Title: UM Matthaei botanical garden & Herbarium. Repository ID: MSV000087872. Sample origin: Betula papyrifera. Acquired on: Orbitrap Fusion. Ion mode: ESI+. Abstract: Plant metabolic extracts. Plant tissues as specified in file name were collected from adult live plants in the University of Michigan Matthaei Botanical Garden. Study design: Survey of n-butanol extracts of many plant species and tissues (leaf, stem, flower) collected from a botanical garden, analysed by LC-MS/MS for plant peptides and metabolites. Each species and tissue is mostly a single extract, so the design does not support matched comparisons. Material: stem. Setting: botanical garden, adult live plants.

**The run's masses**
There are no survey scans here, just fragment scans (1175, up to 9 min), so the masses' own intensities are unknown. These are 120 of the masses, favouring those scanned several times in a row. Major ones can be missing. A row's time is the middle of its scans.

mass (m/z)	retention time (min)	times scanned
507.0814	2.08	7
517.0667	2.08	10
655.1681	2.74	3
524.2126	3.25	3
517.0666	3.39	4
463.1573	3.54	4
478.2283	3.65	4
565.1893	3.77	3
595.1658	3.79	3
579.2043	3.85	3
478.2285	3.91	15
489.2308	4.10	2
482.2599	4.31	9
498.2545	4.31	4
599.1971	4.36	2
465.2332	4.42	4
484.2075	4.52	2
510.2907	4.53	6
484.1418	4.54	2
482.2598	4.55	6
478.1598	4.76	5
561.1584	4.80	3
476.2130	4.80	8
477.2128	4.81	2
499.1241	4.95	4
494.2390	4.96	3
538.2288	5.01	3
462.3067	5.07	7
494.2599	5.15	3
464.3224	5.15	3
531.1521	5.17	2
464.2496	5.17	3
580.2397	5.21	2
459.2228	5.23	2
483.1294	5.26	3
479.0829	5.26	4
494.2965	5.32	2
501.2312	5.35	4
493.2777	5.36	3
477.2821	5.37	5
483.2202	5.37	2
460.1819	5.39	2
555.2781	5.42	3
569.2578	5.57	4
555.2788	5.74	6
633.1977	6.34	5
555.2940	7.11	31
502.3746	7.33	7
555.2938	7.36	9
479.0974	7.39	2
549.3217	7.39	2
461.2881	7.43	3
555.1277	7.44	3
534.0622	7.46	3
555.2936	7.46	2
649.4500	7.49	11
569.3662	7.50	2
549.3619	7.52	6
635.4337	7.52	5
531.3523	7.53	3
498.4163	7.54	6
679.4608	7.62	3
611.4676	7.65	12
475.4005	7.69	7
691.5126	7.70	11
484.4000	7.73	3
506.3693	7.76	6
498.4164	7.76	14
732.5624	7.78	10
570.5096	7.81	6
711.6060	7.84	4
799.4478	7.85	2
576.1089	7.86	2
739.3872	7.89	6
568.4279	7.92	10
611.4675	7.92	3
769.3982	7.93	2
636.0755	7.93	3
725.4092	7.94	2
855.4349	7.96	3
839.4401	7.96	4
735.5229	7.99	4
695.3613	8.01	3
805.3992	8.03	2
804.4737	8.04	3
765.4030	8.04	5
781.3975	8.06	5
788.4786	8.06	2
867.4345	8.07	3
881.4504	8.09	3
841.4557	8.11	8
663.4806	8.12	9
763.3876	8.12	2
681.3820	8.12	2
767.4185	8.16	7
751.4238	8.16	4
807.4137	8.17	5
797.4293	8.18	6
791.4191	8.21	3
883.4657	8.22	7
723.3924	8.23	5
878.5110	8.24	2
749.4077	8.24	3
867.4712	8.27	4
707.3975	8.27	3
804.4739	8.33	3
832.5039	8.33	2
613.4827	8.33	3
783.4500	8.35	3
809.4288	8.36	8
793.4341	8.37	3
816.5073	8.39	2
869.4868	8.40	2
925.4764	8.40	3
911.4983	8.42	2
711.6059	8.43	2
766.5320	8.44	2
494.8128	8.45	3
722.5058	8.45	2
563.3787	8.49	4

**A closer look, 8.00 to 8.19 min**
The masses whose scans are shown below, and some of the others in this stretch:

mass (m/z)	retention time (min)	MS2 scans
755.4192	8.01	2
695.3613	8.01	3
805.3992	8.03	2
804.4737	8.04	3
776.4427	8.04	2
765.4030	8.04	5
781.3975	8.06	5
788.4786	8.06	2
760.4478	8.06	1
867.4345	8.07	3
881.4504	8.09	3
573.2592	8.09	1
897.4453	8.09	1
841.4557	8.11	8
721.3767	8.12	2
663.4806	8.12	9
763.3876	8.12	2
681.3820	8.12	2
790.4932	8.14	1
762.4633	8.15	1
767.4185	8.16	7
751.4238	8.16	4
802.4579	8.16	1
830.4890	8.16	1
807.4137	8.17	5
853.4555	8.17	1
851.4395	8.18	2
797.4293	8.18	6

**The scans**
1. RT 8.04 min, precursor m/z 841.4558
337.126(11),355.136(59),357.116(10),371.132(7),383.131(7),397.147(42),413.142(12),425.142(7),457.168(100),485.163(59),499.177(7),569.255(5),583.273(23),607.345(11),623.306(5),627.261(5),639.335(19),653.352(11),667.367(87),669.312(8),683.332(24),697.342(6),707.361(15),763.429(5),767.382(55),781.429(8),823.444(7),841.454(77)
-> Best ion formula, uncertain: C41H70NaO16+.
Peak assignments:
841.454 C41H70NaO16+ (precursor)
823.444 C41H68NaO15+
767.382 C37H60NaO15+
763.429 C41H63O13+
707.361 C35H56NaO13+
697.342 C33H54NaO14+
669.312 C31H50NaO14+
627.261 C28H44NaO14+
623.306 C30H48NaO12+
607.345 C31H52NaO10+
569.255 C26H42NaO12+
499.177 C21H32NaO12+
457.168 C19H30NaO11+
425.142 C18H26NaO10+
413.142 C17H26NaO10+
397.147 C17H26NaO9+
383.131 C16H24NaO9+
371.132 C15H24NaO9+
357.116 C14H22NaO9+
355.136 C15H24NaO8+
337.126 C15H22NaO7+

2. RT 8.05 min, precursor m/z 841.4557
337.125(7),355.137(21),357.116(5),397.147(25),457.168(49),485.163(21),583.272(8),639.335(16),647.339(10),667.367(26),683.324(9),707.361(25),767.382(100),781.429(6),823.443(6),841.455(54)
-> Best ion formula, uncertain: C41H70NaO16+.
Peak assignments:
841.455 C41H70NaO16+ (precursor)
823.443 C41H68NaO15+
767.382 C37H60NaO15+
707.361 C35H56NaO13+
683.324 C32H52NaO14+
647.339 C33H52NaO11+
583.272 C27H44NaO12+
485.163 C20H30NaO12+
457.168 C19H30NaO11+
397.147 C17H26NaO9+
357.116 C14H22NaO9+
355.137 C15H24NaO8+
337.125 C15H22NaO7+

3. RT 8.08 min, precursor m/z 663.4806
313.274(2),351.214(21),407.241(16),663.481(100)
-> Tentatively CCCCCC(O)C=CC1C(O)CC(O)C1CCCCCCC(=O)OCC(O)COC(=O)CCCCCCCCCCC(C)C or a related isomer (C37H68O8, [M+Na]+).
Peak assignments:
663.481 C37H68NaO8+ (precursor)
407.241 C21H36NaO6+
351.214 C18H32NaO5+
313.274 C19H37O3+

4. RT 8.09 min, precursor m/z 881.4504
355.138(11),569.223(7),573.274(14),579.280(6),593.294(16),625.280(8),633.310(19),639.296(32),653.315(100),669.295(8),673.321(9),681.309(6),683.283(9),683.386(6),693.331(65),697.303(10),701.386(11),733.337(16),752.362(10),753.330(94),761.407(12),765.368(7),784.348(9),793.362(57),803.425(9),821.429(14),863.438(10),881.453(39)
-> Best ion formula, uncertain: C43H70NaO17+.
Peak assignments:
881.453 C43H70NaO17+ (precursor)
863.438 C43H68NaO16+
821.429 C41H66NaO15+
803.425 C43H63O14+
793.362 C38H58NaO16+
765.368 C37H58NaO15+
761.407 C39H62NaO13+
753.330 C35H54NaO16+
752.362 C36H57NaO15+•
701.386 C37H58NaO11+
697.303 C32H50NaO15+
673.321 C34H50NaO12+
639.296 C30H48NaO13+

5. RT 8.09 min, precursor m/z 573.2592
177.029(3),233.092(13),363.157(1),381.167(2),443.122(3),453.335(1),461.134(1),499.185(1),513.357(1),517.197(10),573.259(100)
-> Ion C29H43NaO8P+, likely [M+Na]+ of C29H43O8P; structure open. This ion alone may not settle the call.
Peak assignments:
573.259 C29H43NaO8P+ (precursor)
517.197 C25H35NaO8P+
499.185 C25H33NaO7P+
461.134 C21H27NaO8P+
443.122 C21H25NaO7P+
233.092 C8H19NaO4P+
177.029 C4H11NaO4P+

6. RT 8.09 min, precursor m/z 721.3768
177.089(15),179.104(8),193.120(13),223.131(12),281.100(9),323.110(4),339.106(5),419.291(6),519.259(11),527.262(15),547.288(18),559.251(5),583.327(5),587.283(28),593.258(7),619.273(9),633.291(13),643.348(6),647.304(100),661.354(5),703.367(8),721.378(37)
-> Ion C36H58NaO13+, likely [M+Na]+ of C36H58O13; structure open. A better scan would help confirm this.
Peak assignments:
721.378 C36H58NaO13+ (precursor)
703.367 C36H56NaO12+
661.354 C34H54NaO11+
647.304 C32H48NaO12+
633.291 C31H46NaO12+
619.273 C30H44NaO12+
593.258 C28H42NaO12+
587.283 C30H44NaO10+
559.251 C28H40NaO10+
547.288 C28H44NaO9+
527.262 C28H40NaO8+
419.291 C27H40NaO2+
323.110 C14H20NaO7+
281.100 C12H18NaO6+
223.131 C11H20NaO3+
193.120 C10H18NaO2+
179.104 C9H16NaO2+
177.089 C9H14NaO2+

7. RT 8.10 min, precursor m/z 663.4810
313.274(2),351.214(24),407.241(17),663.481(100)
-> Tentatively CCCCCC(O)C=CC1C(O)CC(O)C1CCCCCCC(=O)OCC(O)COC(=O)CCCCCCCCCCC(C)C or a related isomer (C37H68O8, [M+Na]+).
Peak assignments:
663.481 C37H68NaO8+ (precursor)
407.241 C21H36NaO6+
351.214 C18H32NaO5+
313.274 C19H37O3+

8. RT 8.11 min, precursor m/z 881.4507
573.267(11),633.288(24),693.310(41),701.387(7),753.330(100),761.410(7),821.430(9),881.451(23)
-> Best ion formula, uncertain: C43H70NaO17+.
Structure candidates for C43H70O17 [M+Na]+, most likely first:
CC(C)CCC(=O)C(C)C1(O)C(OC2OCC(O)C(OC3OCC(OC4OC(CO)C(O)C(O)C4O)C(O)C3O)C2O)CC2C3CC=C4CC(O)CCC4(C)C3CCC21C: 13%
other: 87%
Peak assignments:
881.451 C43H70NaO17+ (precursor)
821.430 C41H66NaO15+
753.330 C35H54NaO16+
701.387 C37H58NaO11+
693.310 C33H50NaO14+
633.288 C31H46NaO12+
573.267 C29H42NaO10+

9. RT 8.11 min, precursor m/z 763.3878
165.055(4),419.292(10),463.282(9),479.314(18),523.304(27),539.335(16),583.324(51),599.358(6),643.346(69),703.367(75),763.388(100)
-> Ion C38H60NaO14+, likely [M+Na]+ of C38H60O14; structure open.
Peak assignments:
763.388 C38H60NaO14+ (precursor)
703.367 C36H56NaO12+
583.324 C32H48NaO8+
523.304 C30H44NaO6+
463.282 C28H40NaO4+
419.292 C27H40NaO2+
165.055 C9H9O3+

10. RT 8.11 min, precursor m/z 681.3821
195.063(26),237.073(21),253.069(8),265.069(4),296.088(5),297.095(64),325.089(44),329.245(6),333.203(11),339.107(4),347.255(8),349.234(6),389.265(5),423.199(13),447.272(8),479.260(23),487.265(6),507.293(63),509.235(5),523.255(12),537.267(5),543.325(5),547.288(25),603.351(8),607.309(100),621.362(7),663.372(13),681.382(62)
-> Ion C34H58NaO12+, likely [M+Na]+ of C34H58O12; structure open.
Peak assignments:
681.382 C34H58NaO12+ (precursor)
663.372 C34H56NaO11+
621.362 C32H54NaO10+
607.309 C30H48NaO11+
547.288 C28H44NaO9+
537.267 C26H42NaO10+
509.235 C24H38NaO10+
487.265 C26H40NaO7+
479.260 C24H40NaO8+
447.272 C24H40NaO6+
423.199 C20H32NaO8+
389.265 C22H38NaO4+
349.234 C19H34NaO4+
347.255 C20H36NaO3+
333.203 C18H30NaO4+
329.245 C20H34NaO2+
325.089 C13H18NaO8+
297.095 C12H18NaO7+
265.069 C11H14NaO6+
253.069 C10H14NaO6+
237.073 C10H14NaO5+
195.063 C8H12NaO4+

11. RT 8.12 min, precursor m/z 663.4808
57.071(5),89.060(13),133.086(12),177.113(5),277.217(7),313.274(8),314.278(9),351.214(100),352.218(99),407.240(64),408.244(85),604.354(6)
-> Best ion formula, uncertain: C37H68NaO8+.
Peak assignments:
407.240 C21H36NaO6+
351.214 C18H32NaO5+
313.274 C19H37O3+
277.217 C18H29O2+
57.071 C4H9+

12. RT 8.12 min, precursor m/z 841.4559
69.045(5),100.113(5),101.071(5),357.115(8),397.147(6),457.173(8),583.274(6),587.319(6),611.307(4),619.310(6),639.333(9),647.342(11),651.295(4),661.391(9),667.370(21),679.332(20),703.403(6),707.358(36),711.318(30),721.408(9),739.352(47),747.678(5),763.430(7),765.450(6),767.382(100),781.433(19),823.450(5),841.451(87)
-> Mass differences fit C2H4O2 to 781.433. Small ions: 101.071 C4H9N2O+.

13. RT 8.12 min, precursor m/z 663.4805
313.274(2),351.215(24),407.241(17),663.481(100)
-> Tentatively CCCCCC(O)C=CC1C(O)CC(O)C1CCCCCCC(=O)OCC(O)COC(=O)CCCCCCCCCCC(C)C or a related isomer (C37H68O8, [M+Na]+).
Peak assignments:
663.481 C37H68NaO8+ (precursor)
407.241 C21H36NaO6+
351.215 C18H32NaO5+
313.274 C19H37O3+

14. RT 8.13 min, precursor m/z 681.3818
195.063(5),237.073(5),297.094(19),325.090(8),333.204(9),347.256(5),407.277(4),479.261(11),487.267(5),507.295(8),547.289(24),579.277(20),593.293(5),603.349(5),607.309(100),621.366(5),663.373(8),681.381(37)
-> Ion C34H58NaO12+, likely [M+Na]+ of C34H58O12; structure open.
Peak assignments:
681.381 C34H58NaO12+ (precursor)
663.373 C34H56NaO11+
621.366 C34H53O10+
607.309 C30H48NaO11+
603.349 C32H52NaO9+
593.293 C29H46NaO11+
579.277 C28H44NaO11+
547.289 C28H44NaO9+
487.267 C26H40NaO7+
479.261 C24H40NaO8+
347.256 C20H36NaO3+
333.204 C18H30NaO4+
325.090 C13H18NaO8+
297.094 C12H18NaO7+
237.073 C10H14NaO5+
195.063 C8H12NaO4+

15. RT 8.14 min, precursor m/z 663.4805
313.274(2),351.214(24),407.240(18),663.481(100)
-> Tentatively CCCCCC(O)C=CC1C(O)CC(O)C1CCCCCCC(=O)OCC(O)COC(=O)CCCCCCCCCCC(C)C or a related isomer (C37H68O8, [M+Na]+).
Peak assignments:
663.481 C37H68NaO8+ (precursor)
407.240 C21H36NaO6+
351.214 C18H32NaO5+
313.274 C19H37O3+

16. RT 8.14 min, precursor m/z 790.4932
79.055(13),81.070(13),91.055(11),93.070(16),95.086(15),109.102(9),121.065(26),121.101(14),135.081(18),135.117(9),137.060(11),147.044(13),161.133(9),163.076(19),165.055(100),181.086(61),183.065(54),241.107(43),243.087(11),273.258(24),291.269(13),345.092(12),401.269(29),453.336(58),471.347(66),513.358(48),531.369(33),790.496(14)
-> Small ions: 161.133 C12H17+, 135.117 C10H15+, 135.081 C9H11O+, 121.101 C9H13+, 121.065 C8H9O+, 109.102 C8H13+, 95.086 C7H11+, 93.070 C7H9+, 91.055 C7H7+, 81.070 C6H9+, 79.055 C6H7+.

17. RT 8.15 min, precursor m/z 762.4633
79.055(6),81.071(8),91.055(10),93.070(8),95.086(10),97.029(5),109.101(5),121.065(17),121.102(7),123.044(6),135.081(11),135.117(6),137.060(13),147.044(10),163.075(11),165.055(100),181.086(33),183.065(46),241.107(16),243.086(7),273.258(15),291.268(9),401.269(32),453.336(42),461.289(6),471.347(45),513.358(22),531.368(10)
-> Small ions: 135.117 C10H15+, 135.081 C9H11O+, 123.044 C7H7O2+, 121.102 C9H13+, 121.065 C8H9O+, 109.101 C8H13+, 97.029 C5H5O2+, 95.086 C7H11+, 93.070 C7H9+, 91.055 C7H7+, 81.071 C6H9+, 79.055 C6H7+.

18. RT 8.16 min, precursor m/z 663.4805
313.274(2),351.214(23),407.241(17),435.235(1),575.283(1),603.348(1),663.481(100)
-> Tentatively CCCCCC(O)C=CC1C(O)CC(O)C1CCCCCCC(=O)OCC(O)COC(=O)CCCCCCCCCCC(C)C or a related isomer (C37H68O8, [M+Na]+).
Peak assignments:
663.481 C37H68NaO8+ (precursor)
435.235 C22H36NaO7+
407.241 C21H36NaO6+
351.214 C18H32NaO5+
313.274 C19H37O3+

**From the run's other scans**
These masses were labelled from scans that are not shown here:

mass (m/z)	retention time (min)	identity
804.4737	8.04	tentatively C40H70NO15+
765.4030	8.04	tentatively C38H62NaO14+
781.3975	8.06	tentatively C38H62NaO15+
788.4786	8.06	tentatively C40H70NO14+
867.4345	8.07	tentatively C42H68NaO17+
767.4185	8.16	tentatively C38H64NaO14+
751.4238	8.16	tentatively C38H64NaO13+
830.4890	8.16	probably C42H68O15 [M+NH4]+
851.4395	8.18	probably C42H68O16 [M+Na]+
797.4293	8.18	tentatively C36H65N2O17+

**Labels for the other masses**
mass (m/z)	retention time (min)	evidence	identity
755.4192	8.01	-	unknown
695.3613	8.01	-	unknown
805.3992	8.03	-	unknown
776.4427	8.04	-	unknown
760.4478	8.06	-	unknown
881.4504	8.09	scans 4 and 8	tentatively C43H70NaO17+
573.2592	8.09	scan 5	probably C29H43O8P [M+Na]+
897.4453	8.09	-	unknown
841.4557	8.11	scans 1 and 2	tentatively C41H70NaO16+
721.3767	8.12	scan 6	probably C36H58O13 [M+Na]+
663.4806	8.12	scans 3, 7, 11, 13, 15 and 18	tentatively CCCCCC(O)C=CC1C(O)CC(O)C1CCCCCCC(=O)OCC(O)COC(=O)CCCCCCCCCCC(C)C or an isomer, C37H68O8 [M+Na]+
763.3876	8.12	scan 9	probably C38H60O14 [M+Na]+
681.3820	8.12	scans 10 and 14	probably C34H58O12 [M+Na]+
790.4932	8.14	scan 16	unknown
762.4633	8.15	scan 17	unknown
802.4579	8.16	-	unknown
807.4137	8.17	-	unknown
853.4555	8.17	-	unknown